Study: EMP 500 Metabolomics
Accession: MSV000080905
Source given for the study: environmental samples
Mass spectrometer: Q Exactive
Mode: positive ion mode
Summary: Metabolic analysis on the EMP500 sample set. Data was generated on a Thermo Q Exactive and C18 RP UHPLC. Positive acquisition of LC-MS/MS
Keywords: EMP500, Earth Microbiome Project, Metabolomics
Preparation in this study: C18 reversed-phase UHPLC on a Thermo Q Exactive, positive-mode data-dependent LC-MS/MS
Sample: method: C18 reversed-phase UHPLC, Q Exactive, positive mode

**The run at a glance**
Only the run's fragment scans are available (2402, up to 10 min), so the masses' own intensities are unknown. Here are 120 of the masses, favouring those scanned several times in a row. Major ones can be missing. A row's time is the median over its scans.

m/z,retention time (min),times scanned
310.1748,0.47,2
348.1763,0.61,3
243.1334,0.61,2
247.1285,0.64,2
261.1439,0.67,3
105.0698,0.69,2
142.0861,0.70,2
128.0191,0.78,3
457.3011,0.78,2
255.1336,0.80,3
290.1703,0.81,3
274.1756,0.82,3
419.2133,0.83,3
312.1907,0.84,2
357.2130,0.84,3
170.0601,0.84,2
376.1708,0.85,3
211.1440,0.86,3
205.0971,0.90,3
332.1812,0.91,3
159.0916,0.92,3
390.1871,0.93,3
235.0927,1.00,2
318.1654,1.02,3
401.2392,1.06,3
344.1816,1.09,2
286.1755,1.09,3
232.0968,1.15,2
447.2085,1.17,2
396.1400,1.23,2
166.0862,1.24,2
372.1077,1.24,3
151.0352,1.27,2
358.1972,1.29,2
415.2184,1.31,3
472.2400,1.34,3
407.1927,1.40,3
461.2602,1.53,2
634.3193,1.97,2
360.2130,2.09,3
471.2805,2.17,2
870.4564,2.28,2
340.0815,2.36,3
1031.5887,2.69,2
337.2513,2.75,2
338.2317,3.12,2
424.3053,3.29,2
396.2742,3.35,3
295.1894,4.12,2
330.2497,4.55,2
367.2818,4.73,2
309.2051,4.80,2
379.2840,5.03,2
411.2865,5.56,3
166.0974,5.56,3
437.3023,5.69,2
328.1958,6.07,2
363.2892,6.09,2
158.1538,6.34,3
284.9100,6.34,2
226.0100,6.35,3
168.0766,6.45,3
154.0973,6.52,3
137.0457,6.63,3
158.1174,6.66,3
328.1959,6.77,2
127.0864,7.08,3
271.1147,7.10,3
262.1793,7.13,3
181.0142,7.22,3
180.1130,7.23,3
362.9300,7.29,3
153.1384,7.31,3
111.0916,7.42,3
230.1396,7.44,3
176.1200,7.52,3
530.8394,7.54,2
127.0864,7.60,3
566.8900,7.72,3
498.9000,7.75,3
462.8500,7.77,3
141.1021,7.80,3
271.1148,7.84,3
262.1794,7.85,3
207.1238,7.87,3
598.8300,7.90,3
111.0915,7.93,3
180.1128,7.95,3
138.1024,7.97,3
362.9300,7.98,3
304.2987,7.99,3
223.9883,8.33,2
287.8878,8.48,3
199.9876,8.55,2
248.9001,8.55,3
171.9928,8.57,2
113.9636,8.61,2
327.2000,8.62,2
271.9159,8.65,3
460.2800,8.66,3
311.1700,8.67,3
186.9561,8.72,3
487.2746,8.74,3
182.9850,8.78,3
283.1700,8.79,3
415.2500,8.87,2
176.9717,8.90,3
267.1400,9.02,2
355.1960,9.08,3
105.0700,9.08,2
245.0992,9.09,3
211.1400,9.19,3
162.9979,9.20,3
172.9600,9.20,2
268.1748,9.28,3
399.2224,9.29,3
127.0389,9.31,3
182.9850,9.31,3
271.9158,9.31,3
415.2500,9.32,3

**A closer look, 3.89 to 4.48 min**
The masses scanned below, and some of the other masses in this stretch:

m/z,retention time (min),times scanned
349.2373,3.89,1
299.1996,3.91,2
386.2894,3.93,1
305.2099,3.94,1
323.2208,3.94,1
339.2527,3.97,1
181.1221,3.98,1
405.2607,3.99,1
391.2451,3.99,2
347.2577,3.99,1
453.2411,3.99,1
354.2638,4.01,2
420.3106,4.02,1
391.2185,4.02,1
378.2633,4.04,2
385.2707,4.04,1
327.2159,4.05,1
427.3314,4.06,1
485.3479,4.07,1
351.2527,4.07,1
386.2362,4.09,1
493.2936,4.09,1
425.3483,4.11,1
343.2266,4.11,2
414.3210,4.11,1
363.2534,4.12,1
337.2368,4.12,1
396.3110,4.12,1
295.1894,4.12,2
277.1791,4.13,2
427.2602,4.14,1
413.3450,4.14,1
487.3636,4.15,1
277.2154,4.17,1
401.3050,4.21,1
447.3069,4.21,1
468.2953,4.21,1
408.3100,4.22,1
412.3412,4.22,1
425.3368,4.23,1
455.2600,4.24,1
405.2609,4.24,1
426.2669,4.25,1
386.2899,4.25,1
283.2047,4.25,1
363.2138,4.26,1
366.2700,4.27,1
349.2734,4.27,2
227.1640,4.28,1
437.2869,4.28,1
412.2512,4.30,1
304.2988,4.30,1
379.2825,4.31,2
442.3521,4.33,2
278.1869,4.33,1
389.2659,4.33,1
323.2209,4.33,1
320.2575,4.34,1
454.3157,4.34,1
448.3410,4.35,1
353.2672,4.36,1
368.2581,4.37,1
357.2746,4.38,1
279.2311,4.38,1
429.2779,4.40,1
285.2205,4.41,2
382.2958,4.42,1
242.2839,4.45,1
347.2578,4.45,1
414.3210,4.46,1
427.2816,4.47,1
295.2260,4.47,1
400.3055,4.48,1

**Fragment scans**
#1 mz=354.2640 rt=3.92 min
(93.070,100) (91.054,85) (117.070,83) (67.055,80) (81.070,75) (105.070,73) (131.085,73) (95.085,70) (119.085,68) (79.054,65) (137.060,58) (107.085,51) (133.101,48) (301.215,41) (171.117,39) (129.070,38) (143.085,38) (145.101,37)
C20H36NO4+; most likely C20H32O4 as [M+NH4]+. No structure assigned.

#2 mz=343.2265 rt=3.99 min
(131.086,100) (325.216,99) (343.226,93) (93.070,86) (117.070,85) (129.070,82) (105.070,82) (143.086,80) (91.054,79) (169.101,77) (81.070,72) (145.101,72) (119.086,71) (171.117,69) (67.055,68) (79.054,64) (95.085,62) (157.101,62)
The ion is C22H31O3+.

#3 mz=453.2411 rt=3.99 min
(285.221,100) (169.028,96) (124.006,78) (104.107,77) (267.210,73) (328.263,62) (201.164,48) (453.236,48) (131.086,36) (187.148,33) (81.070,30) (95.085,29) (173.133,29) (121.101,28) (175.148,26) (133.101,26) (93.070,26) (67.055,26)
Low-mass fragments fit 173.133 C13H17+, 131.086 C10H11+, 104.107 C5H14NO+, 95.085 C7H11+, 81.070 C6H9+. Candidate ion formulas, none certain: C23H37N2O5S+, score 0.65. Top candidate: [M+H]+ of C23H36N2O5S.

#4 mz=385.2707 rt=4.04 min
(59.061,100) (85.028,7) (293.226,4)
Best ion formula, uncertain: C18H42O6P+. Possibly formed in the source. Some main peaks are unassigned, so the spectrum may be mixed.

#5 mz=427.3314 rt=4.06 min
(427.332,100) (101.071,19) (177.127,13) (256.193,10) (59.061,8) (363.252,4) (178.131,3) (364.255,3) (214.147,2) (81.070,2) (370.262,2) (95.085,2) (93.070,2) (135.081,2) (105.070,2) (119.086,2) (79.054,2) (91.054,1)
Best ion formula, uncertain: C27H43N2O2+. A better scan would help confirm this.

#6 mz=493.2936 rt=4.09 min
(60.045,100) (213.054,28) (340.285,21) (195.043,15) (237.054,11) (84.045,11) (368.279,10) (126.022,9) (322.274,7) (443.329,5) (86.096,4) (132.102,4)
Low-mass fragments fit 84.045 C4H6NO+, 60.045 C2H6NO+. Candidate ion formulas, none certain: C23H45N2O7S+, score 0.17.

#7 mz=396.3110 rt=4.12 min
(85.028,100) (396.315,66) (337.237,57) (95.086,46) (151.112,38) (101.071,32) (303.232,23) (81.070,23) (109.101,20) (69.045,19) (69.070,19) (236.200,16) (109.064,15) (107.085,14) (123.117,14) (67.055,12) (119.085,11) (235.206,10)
acylcarnitine; CAR 16:2; C23H41NO4; [M+H]+.

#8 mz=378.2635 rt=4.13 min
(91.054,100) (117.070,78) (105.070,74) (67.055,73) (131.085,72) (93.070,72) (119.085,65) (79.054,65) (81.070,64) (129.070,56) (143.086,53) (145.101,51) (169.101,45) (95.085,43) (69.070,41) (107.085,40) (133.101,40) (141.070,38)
C22H36NO4+; most likely C22H32O4 as [M+NH4]+. No structure assigned.
Chance of each structure for C22H32O4 [M+NH4]+: 0.48 Iloprost, CC#CCC(C)C(O)C=CC1C(O)CC2CC(=CCCCC(=O)O)CC21; 0.52 something else

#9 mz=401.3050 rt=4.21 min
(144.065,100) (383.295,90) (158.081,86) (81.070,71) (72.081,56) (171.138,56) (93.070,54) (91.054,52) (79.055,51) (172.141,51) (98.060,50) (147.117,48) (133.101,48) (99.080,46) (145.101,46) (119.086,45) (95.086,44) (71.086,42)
Neutral losses: H2O to 383.295. Low-mass fragments fit 171.138 C10H19O2+, 158.081 C7H12NO3+, 144.065 C6H10NO3+, 81.070 C6H9+, 72.081 C4H10N+.

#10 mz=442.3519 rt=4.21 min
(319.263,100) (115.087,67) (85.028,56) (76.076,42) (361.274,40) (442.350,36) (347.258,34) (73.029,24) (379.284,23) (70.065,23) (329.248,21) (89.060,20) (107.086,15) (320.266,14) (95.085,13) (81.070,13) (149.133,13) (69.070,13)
Level 3: CAR 18:1;O | C25H47NO5 | [M+H]+.

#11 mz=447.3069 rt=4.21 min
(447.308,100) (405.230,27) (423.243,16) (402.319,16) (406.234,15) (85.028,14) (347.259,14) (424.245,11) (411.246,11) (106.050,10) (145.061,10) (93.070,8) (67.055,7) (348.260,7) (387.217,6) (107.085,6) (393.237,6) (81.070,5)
Low-mass fragments fit 145.061 C5H9N2O3+, 106.050 C3H8NO3+, 93.070 C7H9+, 85.028 C4H5O2+, 67.055 C5H7+.

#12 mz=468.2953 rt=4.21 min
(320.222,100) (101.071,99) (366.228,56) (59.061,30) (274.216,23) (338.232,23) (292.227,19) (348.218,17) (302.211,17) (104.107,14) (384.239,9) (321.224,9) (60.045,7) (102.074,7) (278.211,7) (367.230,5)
Low-mass fragments fit 104.107 C5H14NO+, 101.071 C4H9N2O+, 60.045 C2H6NO+, 59.061 C2H7N2+. Candidate ion formulas, none certain: C26H38N5O3+, score 0.24.

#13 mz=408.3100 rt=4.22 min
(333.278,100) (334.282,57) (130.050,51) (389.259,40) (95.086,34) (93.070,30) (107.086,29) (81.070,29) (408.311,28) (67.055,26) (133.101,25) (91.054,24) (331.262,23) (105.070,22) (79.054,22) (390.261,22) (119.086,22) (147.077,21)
Neutral losses: C2H5NO2 to 333.278. C24H42NO4+; most likely C24H41NO4 as [M+H]+. No structure assigned.

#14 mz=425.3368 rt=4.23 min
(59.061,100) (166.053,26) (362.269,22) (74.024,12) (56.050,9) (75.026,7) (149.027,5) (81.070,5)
Best ion formula, uncertain: C24H45N2O4+.

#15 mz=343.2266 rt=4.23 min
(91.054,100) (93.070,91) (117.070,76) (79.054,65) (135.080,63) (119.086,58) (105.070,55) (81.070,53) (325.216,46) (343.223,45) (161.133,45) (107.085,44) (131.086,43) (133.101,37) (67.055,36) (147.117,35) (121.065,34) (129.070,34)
The ion is C22H31O3+.

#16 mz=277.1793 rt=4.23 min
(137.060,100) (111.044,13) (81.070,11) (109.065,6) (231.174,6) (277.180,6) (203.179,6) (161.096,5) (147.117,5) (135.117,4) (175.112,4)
The ion is C17H25O3+.

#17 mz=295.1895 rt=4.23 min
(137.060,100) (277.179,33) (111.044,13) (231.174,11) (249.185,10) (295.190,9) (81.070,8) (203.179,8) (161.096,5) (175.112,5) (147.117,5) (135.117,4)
The ion is C17H27O4+.

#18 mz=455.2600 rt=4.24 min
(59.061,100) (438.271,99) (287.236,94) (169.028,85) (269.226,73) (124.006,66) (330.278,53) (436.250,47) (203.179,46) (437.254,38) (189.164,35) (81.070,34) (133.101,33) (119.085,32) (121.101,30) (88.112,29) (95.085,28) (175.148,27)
Low-mass fragments fit 133.101 C10H13+, 121.101 C9H13+, 119.085 C9H11+, 81.070 C6H9+, 59.061 C2H7N2+.

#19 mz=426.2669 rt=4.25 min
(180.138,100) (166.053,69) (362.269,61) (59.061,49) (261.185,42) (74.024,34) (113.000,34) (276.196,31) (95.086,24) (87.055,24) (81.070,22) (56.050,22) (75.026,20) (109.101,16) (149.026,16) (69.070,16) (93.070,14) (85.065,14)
Best ion formula, uncertain: C23H40NO4S+.

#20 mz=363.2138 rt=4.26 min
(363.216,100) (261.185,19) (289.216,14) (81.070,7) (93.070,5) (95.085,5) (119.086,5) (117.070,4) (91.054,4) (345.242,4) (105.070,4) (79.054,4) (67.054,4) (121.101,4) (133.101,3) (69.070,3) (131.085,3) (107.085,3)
C19H32NaO5+; most likely C19H32O5 as [M+Na]+. No structure assigned. A better scan would help confirm this.

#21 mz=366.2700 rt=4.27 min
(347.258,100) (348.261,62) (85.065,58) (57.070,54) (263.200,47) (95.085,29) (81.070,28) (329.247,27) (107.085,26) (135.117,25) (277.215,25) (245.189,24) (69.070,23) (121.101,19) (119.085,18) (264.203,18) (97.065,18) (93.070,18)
Neutral losses: H2O to 348.261. Low-mass fragments fit 107.085 C8H11+, 95.085 C7H11+, 85.065 C5H9O+, 81.070 C6H9+, 57.070 C4H9+.

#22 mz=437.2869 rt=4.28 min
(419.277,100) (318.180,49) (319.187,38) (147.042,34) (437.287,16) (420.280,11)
Neutral losses: H2O to 419.277. Best ion formula, uncertain: C23H42NaO6+.

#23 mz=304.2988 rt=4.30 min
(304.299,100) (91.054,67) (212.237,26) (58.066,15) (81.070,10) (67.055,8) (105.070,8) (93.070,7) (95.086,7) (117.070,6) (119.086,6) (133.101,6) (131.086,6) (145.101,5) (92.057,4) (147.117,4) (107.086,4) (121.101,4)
[M]+ of C21H38N; probably Benzododecinium, CCCCCCCCCCCC[N+](C)(C)Cc1ccccc1 or a near isomer. A better scan would help confirm this.

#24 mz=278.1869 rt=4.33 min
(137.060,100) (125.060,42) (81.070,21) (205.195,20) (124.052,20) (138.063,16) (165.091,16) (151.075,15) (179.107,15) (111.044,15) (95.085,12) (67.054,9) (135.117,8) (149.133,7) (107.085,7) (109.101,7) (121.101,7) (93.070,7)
Low-mass fragments fit 125.060 C7H9O2+, 111.044 C6H7O2+, 95.085 C7H11+, 81.070 C6H9+, 67.054 C5H7+.

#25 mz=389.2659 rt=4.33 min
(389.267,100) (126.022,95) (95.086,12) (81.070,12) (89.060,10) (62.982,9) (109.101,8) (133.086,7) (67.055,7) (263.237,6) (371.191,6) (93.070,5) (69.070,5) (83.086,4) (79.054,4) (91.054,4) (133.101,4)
The ion is C22H38NaO4+. This ion alone may not settle the call.

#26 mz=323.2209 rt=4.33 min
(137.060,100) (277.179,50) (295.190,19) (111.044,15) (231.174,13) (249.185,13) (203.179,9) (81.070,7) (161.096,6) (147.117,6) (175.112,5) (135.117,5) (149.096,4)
Neutral losses: C2H4 to 295.190, C2H6O to 277.179. C19H31O4+; most likely C19H30O4 as [M+H]+. No structure assigned.

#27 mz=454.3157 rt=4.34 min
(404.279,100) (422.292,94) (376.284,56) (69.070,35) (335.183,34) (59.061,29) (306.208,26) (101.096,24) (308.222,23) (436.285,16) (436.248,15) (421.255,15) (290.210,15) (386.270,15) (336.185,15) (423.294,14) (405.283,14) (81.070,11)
Neutral losses: CH4O to 422.292. Best ion formula, uncertain: C25H44NO6+.

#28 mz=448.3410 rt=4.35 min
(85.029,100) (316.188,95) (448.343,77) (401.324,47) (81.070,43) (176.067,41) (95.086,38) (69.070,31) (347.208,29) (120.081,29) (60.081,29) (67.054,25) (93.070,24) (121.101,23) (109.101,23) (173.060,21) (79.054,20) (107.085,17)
Best ion formula, uncertain: C27H46NO4+.

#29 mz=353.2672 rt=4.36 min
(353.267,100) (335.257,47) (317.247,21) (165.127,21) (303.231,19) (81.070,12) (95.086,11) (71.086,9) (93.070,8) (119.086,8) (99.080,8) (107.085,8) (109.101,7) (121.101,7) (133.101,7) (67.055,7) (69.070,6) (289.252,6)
C21H37O4+; most likely C21H36O4 as [M+H]+. No structure assigned.

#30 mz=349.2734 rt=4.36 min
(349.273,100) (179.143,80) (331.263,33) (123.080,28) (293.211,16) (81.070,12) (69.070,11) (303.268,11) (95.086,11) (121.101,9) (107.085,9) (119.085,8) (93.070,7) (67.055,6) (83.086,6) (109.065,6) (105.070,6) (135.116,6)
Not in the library, but it fragments like FA 18:3;O offset by +54.0470 = +C4H6. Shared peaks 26, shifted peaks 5. Ion C22H37O3+, neutral C22H36O3. The scaffold is a hypothesis.

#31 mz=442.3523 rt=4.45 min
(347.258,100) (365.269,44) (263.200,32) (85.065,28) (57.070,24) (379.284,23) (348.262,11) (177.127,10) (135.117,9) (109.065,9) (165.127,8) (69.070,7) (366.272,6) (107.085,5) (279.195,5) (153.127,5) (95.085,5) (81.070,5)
C25H48NO5+; most likely C25H44O5 as [M+NH4]+. No structure assigned.

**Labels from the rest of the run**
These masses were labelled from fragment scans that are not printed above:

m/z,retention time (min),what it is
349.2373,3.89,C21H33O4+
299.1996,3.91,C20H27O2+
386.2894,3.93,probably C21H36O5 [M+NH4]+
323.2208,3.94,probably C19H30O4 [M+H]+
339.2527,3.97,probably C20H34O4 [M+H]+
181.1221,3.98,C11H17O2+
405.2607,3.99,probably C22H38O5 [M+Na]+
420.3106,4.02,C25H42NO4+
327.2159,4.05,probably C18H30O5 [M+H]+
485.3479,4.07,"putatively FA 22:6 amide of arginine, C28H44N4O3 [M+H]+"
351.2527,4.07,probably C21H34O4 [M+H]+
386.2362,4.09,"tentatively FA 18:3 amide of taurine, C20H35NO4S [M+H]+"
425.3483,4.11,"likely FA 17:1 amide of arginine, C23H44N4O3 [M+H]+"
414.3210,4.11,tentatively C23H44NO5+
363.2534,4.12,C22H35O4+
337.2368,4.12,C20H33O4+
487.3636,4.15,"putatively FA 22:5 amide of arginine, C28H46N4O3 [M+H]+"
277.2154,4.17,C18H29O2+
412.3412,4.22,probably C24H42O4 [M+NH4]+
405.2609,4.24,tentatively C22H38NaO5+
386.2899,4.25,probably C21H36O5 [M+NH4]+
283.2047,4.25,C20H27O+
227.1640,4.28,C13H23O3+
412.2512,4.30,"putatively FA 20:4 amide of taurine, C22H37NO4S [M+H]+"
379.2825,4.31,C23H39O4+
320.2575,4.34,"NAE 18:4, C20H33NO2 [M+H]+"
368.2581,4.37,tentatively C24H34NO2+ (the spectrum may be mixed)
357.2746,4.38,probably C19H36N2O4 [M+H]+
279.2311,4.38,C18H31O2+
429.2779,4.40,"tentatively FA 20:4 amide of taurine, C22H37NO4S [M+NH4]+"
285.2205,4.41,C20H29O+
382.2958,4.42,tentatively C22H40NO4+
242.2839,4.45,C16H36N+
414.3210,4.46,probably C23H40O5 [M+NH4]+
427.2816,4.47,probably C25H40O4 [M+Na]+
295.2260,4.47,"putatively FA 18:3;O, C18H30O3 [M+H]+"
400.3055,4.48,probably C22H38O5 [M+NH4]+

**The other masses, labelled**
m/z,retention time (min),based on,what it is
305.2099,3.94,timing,probably [M+H-H2O]+ of the molecule that gives 323.2208 (C19H30O4)
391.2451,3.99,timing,probably [M+Na]+ of the molecule that gives 386.2894 (C21H36O5)
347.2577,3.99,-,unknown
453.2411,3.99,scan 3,unknown
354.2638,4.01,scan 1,probably C20H32O4 [M+NH4]+
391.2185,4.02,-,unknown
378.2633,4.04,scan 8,probably C22H32O4 [M+NH4]+
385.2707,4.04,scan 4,tentatively C18H42O6P+ (the spectrum may be mixed)
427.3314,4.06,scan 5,tentatively C27H43N2O2+
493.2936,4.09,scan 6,unknown
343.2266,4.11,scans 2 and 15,C22H31O3+
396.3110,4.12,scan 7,"CAR 16:2, C23H41NO4 [M+H]+"
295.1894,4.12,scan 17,C17H27O4+
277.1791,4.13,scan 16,C17H25O3+
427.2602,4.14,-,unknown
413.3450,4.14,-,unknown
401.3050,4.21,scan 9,unknown
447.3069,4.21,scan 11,unknown
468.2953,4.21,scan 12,unknown
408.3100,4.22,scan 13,probably C24H41NO4 [M+H]+
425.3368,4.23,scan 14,tentatively C24H45N2O4+
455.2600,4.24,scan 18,unknown
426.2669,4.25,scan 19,tentatively C23H40NO4S+
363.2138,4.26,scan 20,probably C19H32O5 [M+Na]+
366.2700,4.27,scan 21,unknown
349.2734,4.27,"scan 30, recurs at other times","C22H37O3+ (perhaps background, or a peak's tail)"
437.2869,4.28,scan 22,tentatively C23H42NaO6+
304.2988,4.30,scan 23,"likely Benzododecinium or an isomer, C21H38N [M]+, usually a lab contaminant"
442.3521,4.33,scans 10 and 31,"CAR 18:1;O, C25H47NO5 [M+H]+"
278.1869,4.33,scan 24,unknown
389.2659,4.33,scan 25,probably C22H38NaO4+
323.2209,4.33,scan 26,probably C19H30O4 [M+H]+
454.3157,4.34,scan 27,tentatively C25H44NO6+
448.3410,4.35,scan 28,tentatively C27H46NO4+
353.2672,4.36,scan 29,probably C21H36O4 [M+H]+
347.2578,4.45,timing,probably [M+H-2H2O]+ of the molecule that gives 400.3055 (C22H38O5)

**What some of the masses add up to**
- At 3.93 min, 2 masses probably come from one molecule, C21H36O5: 386.2894 [M+NH4]+ and 391.2451 [M+Na]+.
- At 3.94 min, 2 masses probably come from one molecule, C19H30O4: 323.2208 [M+H]+ and 305.2099 [M+H-H2O]+.
- At 4.48 min, 2 masses probably come from one molecule, C22H38O5: 400.3055 [M+NH4]+ and 347.2578 [M+H-2H2O]+.